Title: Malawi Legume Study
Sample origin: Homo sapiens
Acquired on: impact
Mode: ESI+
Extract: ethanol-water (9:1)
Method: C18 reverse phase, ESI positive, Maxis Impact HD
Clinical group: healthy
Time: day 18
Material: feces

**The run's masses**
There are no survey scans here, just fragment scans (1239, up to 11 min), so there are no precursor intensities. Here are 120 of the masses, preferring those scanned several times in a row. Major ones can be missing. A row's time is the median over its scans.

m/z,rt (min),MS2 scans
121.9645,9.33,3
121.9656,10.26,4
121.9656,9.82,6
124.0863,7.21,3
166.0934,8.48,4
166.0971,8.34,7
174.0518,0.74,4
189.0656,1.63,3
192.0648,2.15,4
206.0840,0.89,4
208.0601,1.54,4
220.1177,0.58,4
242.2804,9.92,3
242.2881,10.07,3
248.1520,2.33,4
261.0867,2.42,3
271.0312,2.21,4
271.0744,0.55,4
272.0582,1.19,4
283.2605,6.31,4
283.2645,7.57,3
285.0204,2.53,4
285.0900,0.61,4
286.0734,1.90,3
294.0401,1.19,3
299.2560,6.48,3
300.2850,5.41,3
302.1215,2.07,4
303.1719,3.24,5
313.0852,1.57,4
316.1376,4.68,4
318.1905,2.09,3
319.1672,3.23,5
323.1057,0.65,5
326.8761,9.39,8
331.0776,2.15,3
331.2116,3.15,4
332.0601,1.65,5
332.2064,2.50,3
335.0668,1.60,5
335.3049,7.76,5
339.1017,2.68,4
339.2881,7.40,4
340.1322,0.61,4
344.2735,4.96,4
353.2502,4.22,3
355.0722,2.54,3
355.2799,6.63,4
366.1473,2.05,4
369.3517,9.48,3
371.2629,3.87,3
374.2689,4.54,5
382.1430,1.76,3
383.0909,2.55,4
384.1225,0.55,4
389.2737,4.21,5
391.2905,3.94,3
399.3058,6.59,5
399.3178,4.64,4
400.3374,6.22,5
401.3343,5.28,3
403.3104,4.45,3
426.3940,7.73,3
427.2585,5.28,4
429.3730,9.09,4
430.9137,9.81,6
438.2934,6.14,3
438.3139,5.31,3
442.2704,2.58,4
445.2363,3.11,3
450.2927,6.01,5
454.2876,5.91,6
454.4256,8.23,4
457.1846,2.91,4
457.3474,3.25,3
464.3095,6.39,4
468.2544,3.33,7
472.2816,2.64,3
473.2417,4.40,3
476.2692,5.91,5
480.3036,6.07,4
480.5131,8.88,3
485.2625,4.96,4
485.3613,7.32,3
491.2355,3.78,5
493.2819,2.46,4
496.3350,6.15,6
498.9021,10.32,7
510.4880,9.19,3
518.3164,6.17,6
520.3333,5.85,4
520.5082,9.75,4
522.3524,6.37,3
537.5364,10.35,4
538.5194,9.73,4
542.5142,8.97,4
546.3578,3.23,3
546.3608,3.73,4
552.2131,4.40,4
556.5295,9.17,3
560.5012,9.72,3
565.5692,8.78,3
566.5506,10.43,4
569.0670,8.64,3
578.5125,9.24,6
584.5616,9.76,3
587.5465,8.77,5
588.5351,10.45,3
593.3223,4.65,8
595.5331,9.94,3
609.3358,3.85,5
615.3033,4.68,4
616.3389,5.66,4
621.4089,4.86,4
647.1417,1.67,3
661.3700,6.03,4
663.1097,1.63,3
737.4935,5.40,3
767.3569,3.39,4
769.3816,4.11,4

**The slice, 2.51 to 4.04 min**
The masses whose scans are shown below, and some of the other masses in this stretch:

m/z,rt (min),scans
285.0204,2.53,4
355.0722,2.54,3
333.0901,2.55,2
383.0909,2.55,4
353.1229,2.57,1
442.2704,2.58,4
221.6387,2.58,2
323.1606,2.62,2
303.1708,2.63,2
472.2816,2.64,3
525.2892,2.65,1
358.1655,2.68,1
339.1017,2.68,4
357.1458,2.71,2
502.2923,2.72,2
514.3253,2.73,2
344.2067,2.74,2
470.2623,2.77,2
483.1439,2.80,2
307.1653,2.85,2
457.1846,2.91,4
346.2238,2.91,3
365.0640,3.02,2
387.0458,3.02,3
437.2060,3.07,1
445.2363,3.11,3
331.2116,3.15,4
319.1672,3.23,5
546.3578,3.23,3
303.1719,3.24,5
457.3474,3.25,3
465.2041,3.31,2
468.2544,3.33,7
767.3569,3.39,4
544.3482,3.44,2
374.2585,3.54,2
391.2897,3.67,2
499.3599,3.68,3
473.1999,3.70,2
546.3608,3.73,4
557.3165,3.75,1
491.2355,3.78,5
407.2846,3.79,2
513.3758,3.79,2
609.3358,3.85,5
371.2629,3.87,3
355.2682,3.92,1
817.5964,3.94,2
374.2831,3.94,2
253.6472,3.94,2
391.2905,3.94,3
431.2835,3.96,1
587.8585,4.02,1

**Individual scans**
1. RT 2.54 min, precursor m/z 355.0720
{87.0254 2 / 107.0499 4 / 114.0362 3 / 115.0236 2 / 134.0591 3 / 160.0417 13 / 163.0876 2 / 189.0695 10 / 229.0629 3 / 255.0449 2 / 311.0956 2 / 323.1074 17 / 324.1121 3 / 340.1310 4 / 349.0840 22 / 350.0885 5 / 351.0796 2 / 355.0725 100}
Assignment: Composition C16H16N2NaO4S+; not identified further. Another ion of the same compound would help confirm this.

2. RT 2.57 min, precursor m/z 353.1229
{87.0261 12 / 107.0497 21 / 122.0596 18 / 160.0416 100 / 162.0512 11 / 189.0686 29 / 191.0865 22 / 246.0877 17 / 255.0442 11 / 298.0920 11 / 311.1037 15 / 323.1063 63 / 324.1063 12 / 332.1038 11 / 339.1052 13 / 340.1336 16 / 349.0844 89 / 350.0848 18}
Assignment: Not annotated.

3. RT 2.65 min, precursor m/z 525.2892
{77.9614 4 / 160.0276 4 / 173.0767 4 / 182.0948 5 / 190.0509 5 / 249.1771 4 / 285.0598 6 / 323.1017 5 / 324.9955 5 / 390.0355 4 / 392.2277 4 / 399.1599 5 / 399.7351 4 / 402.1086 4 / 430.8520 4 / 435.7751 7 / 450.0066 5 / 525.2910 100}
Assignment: Composition C22H46NaO12+; not identified further. Another ion of the same compound would help confirm this.

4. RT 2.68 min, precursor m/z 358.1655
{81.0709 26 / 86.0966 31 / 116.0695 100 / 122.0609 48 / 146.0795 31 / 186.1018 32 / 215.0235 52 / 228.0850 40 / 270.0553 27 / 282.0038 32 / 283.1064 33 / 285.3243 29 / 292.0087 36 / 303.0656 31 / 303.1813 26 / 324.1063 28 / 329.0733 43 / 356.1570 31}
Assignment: Ion formula probably C20H24NO5+.

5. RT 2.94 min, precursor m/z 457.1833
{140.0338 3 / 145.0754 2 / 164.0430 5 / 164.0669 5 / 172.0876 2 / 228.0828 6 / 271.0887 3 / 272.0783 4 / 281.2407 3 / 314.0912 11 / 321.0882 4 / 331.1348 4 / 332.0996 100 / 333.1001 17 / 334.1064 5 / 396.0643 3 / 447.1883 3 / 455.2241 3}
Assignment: Unknown.

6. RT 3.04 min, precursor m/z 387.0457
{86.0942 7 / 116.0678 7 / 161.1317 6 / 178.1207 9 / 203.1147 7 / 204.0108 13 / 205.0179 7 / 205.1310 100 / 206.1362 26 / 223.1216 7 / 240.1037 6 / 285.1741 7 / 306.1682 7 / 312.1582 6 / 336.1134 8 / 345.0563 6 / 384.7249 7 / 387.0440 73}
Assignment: Composition C16H16N2NaO4S2+; not identified further. Another ion of the same compound would help confirm this. Much of the strong signal is not assigned to this ion.

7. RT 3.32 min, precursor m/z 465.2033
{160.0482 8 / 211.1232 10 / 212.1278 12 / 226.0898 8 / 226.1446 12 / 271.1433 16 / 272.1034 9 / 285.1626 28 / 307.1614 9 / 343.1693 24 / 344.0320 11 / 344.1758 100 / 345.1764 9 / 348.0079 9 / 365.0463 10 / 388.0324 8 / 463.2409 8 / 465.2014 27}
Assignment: Ion formula probably C24H30N2NaO6+. Another ion of the same compound would help confirm this.
Peak formulas, by exact mass: 211.1232: C14H15N2+; 212.1278: C11H18NO3+; 226.1446: C12H20NO3+; 272.1034: C17H15NNaO+; 307.1614: C14H24N2NaO4+; 343.1693: C22H24NaO2+; 465.2014: precursor

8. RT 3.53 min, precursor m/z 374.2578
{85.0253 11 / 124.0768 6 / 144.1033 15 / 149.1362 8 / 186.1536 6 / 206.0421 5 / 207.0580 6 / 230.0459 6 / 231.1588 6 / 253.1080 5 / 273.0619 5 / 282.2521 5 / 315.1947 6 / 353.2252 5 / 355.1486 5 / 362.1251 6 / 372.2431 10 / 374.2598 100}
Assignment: Low-mass fragments fit 144.1033 C7H14NO2+, 124.0768 C7H10NO+.

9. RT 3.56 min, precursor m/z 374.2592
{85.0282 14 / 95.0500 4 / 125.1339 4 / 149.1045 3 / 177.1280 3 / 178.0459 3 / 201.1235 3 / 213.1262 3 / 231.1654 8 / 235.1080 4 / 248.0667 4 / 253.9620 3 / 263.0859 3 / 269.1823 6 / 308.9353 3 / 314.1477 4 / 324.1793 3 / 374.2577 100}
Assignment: Low-mass fragments fit 95.0500 C6H7O+, 85.0282 C4H5O2+.

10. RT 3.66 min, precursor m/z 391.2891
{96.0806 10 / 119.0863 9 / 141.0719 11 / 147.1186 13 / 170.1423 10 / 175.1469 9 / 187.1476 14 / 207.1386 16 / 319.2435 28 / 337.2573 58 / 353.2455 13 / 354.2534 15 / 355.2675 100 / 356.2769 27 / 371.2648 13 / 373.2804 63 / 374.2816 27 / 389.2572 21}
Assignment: Losses from the precursor: H2O to 373.2804, 2 H2O to 355.2675, 3 H2O to 337.2573. Low-mass fragments fit 119.0863 C9H11+, 96.0806 C6H10N+.

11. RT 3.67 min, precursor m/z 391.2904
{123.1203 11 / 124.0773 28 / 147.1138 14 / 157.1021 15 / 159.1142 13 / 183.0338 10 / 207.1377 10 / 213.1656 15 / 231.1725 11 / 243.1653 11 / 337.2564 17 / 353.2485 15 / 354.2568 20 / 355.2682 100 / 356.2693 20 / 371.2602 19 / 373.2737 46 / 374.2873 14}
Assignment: Losses from the precursor: 2 H2O to 355.2682, 3 H2O to 337.2564. Low-mass fragments fit 157.1021 C12H13+.

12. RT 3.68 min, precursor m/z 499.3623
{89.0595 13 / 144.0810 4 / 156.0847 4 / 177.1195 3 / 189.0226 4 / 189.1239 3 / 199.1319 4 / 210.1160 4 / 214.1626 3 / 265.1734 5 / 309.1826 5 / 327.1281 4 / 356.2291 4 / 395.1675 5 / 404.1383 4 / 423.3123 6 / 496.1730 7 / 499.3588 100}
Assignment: Low-mass fragments fit 144.0810 C10H10N+, 89.0595 C4H9O2+. Possible markers: 89.0595 (polyethylene glycol unit).

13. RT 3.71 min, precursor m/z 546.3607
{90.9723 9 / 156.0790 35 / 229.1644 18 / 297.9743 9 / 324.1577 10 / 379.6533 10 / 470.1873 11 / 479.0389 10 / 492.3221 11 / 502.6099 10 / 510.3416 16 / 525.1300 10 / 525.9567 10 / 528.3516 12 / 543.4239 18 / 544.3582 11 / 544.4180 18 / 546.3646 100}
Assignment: Losses from the precursor: H2O to 528.3516, 2 H2O to 510.3416.

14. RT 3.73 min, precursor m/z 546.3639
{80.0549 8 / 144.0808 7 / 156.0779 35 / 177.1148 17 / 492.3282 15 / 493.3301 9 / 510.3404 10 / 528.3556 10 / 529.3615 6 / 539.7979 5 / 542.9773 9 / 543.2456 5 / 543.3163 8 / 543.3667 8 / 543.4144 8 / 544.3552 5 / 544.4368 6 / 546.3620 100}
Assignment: Losses from the precursor: H2O to 528.3556, 2 H2O to 510.3404. Tentative formulas, best first: C28H52NO9+, score 0.67. If right, neutral C28H51NO9, [M+H]+. Assuming C28H52NO9+: assigned product ions: 528.3556 C28H50NO8+, 510.3404 C28H48NO7+, 144.0808 C10H10N+.

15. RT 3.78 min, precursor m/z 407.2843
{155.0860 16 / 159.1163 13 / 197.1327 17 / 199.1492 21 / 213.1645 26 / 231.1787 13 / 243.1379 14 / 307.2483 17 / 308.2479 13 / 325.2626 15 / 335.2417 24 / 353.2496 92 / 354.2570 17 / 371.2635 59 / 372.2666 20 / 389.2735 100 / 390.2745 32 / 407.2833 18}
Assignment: Losses from the precursor: H2O to 389.2735, 2 H2O to 371.2635. Low-mass fragments fit 155.0860 C12H11+. Tentative formulas, best first: C21H43O5S+, score 0.14.

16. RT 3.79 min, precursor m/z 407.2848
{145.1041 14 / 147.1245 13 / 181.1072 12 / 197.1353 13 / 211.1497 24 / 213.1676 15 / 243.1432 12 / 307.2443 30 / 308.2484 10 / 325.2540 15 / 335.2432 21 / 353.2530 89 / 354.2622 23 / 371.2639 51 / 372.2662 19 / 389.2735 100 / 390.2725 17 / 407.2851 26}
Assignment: Losses from the precursor: H2O to 389.2735, 2 H2O to 371.2639, 3 H2O to 353.2530. Low-mass fragments fit 147.1245 C5H15N4O+.

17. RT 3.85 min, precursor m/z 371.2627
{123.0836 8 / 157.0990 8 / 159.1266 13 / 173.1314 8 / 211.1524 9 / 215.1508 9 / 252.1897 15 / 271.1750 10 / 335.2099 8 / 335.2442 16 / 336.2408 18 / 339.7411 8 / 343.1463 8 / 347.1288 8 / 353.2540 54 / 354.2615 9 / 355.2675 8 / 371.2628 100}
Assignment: Losses from the precursor: H2O to 353.2540.

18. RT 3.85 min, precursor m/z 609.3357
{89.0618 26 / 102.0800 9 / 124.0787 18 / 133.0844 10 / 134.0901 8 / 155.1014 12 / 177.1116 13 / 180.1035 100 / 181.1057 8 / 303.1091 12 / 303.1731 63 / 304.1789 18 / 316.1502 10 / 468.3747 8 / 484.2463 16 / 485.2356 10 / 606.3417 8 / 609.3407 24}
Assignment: No confident match or formula.

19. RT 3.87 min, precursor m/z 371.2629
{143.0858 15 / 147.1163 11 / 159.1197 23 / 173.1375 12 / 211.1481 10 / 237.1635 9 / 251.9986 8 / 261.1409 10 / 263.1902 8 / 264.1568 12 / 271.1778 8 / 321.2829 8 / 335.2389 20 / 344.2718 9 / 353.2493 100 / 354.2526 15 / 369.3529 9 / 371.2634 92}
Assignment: Low-mass fragments fit 143.0858 C11H11+. Tentative formulas, best first: C21H39O3S+, score 0.34.

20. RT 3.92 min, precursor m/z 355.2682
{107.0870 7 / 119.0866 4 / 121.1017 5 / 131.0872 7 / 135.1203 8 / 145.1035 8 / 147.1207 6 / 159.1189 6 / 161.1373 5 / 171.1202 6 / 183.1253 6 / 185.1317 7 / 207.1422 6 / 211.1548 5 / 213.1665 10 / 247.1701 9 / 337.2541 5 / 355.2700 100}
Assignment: Low-mass fragments fit 121.1017 C9H13+, 119.0866 C9H11+.

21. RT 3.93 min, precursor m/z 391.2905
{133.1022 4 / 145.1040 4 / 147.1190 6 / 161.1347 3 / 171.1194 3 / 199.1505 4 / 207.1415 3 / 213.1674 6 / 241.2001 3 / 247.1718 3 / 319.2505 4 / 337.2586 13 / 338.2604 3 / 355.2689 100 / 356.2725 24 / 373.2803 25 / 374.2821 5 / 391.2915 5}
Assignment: Losses from the precursor: H2O to 373.2803, 2 H2O to 355.2689, 3 H2O to 337.2586. Tentative formulas, best first: C21H43O4S+, score 0.10.

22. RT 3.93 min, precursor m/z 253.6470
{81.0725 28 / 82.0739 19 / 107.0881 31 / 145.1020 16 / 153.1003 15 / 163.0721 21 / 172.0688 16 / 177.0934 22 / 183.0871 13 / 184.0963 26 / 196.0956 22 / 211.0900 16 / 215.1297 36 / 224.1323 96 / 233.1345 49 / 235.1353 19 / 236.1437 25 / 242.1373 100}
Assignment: Unassigned.

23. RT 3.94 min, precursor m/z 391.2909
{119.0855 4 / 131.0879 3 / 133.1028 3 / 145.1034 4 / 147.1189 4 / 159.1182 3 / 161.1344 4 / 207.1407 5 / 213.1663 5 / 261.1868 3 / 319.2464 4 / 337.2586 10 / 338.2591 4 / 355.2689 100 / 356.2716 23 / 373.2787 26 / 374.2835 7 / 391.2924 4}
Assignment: Losses from the precursor: H2O to 373.2787, 2 H2O to 355.2689.

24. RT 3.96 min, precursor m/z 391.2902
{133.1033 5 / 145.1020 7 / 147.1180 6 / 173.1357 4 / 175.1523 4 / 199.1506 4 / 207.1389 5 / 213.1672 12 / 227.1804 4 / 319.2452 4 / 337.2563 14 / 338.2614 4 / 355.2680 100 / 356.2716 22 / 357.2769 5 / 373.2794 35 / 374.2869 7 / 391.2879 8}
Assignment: Losses from the precursor: H2O to 373.2794, 2 H2O to 355.2680, 3 H2O to 337.2563. Low-mass fragments fit 147.1180 C11H15+, 145.1020 C11H13+. Tentative formulas, best first: C21H43O4S+, score 0.08.

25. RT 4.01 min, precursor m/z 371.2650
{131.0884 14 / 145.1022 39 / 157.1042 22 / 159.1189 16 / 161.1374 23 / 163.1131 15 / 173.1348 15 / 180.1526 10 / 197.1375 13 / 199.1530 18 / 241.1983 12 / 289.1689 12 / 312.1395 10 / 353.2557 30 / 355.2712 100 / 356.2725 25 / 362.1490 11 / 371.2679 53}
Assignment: Losses from the precursor: H2O to 353.2557. Low-mass fragments fit 163.1131 C11H15O+, 145.1022 C11H13+. Tentative formulas, best first: C18H35N4O4+, score 0.16.

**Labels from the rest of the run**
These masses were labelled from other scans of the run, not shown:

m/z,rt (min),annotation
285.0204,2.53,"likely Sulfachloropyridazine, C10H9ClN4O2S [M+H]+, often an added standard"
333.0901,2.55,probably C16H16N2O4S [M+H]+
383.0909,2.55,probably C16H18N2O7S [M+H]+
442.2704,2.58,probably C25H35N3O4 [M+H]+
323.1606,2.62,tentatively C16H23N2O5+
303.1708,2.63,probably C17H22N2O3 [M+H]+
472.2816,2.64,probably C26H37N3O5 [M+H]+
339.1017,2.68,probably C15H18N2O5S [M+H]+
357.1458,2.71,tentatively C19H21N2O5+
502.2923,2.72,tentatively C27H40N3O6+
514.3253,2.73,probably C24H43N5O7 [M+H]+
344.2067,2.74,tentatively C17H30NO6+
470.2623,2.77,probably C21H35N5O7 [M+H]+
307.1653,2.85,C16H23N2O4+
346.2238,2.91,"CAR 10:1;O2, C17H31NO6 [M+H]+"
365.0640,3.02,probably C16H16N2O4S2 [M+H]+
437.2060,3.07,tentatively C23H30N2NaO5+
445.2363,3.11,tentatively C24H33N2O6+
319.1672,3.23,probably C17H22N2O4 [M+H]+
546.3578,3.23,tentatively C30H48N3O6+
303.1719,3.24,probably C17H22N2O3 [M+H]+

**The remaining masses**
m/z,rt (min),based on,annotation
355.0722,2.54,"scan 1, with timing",probably [M+Na]+ of the molecule that gives 333.0901 (C16H16N2O4S)
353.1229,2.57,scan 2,unassigned
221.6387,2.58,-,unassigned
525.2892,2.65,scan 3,probably C22H46NaO12+
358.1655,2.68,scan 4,tentatively C20H24NO5+
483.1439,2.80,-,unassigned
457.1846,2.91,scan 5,unassigned
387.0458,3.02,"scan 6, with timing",probably [M+Na]+ of the molecule that gives 365.0640 (C16H16N2O4S2)
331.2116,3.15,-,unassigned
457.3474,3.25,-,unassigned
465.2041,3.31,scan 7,tentatively C24H30N2NaO6+
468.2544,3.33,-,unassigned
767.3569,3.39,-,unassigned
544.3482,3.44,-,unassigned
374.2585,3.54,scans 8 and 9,unassigned
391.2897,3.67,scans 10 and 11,unassigned
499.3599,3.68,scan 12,unassigned
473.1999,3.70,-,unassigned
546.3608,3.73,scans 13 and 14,unassigned
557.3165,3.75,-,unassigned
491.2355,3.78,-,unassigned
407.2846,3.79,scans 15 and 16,unassigned
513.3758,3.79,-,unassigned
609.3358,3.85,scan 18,unassigned
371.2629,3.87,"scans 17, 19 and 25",unassigned
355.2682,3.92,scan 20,unassigned
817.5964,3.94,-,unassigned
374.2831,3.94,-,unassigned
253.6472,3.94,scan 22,unassigned
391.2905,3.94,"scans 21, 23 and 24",unassigned
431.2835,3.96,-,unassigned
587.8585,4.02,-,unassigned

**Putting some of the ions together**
- At 2.55 min, 2 masses probably come from one molecule, C16H16N2O4S: 333.0901 [M+H]+ and 355.0722 [M+Na]+.
- At 3.02 min, 2 masses probably come from one molecule, C16H16N2O4S2: 365.0640 [M+H]+ and 387.0458 [M+Na]+.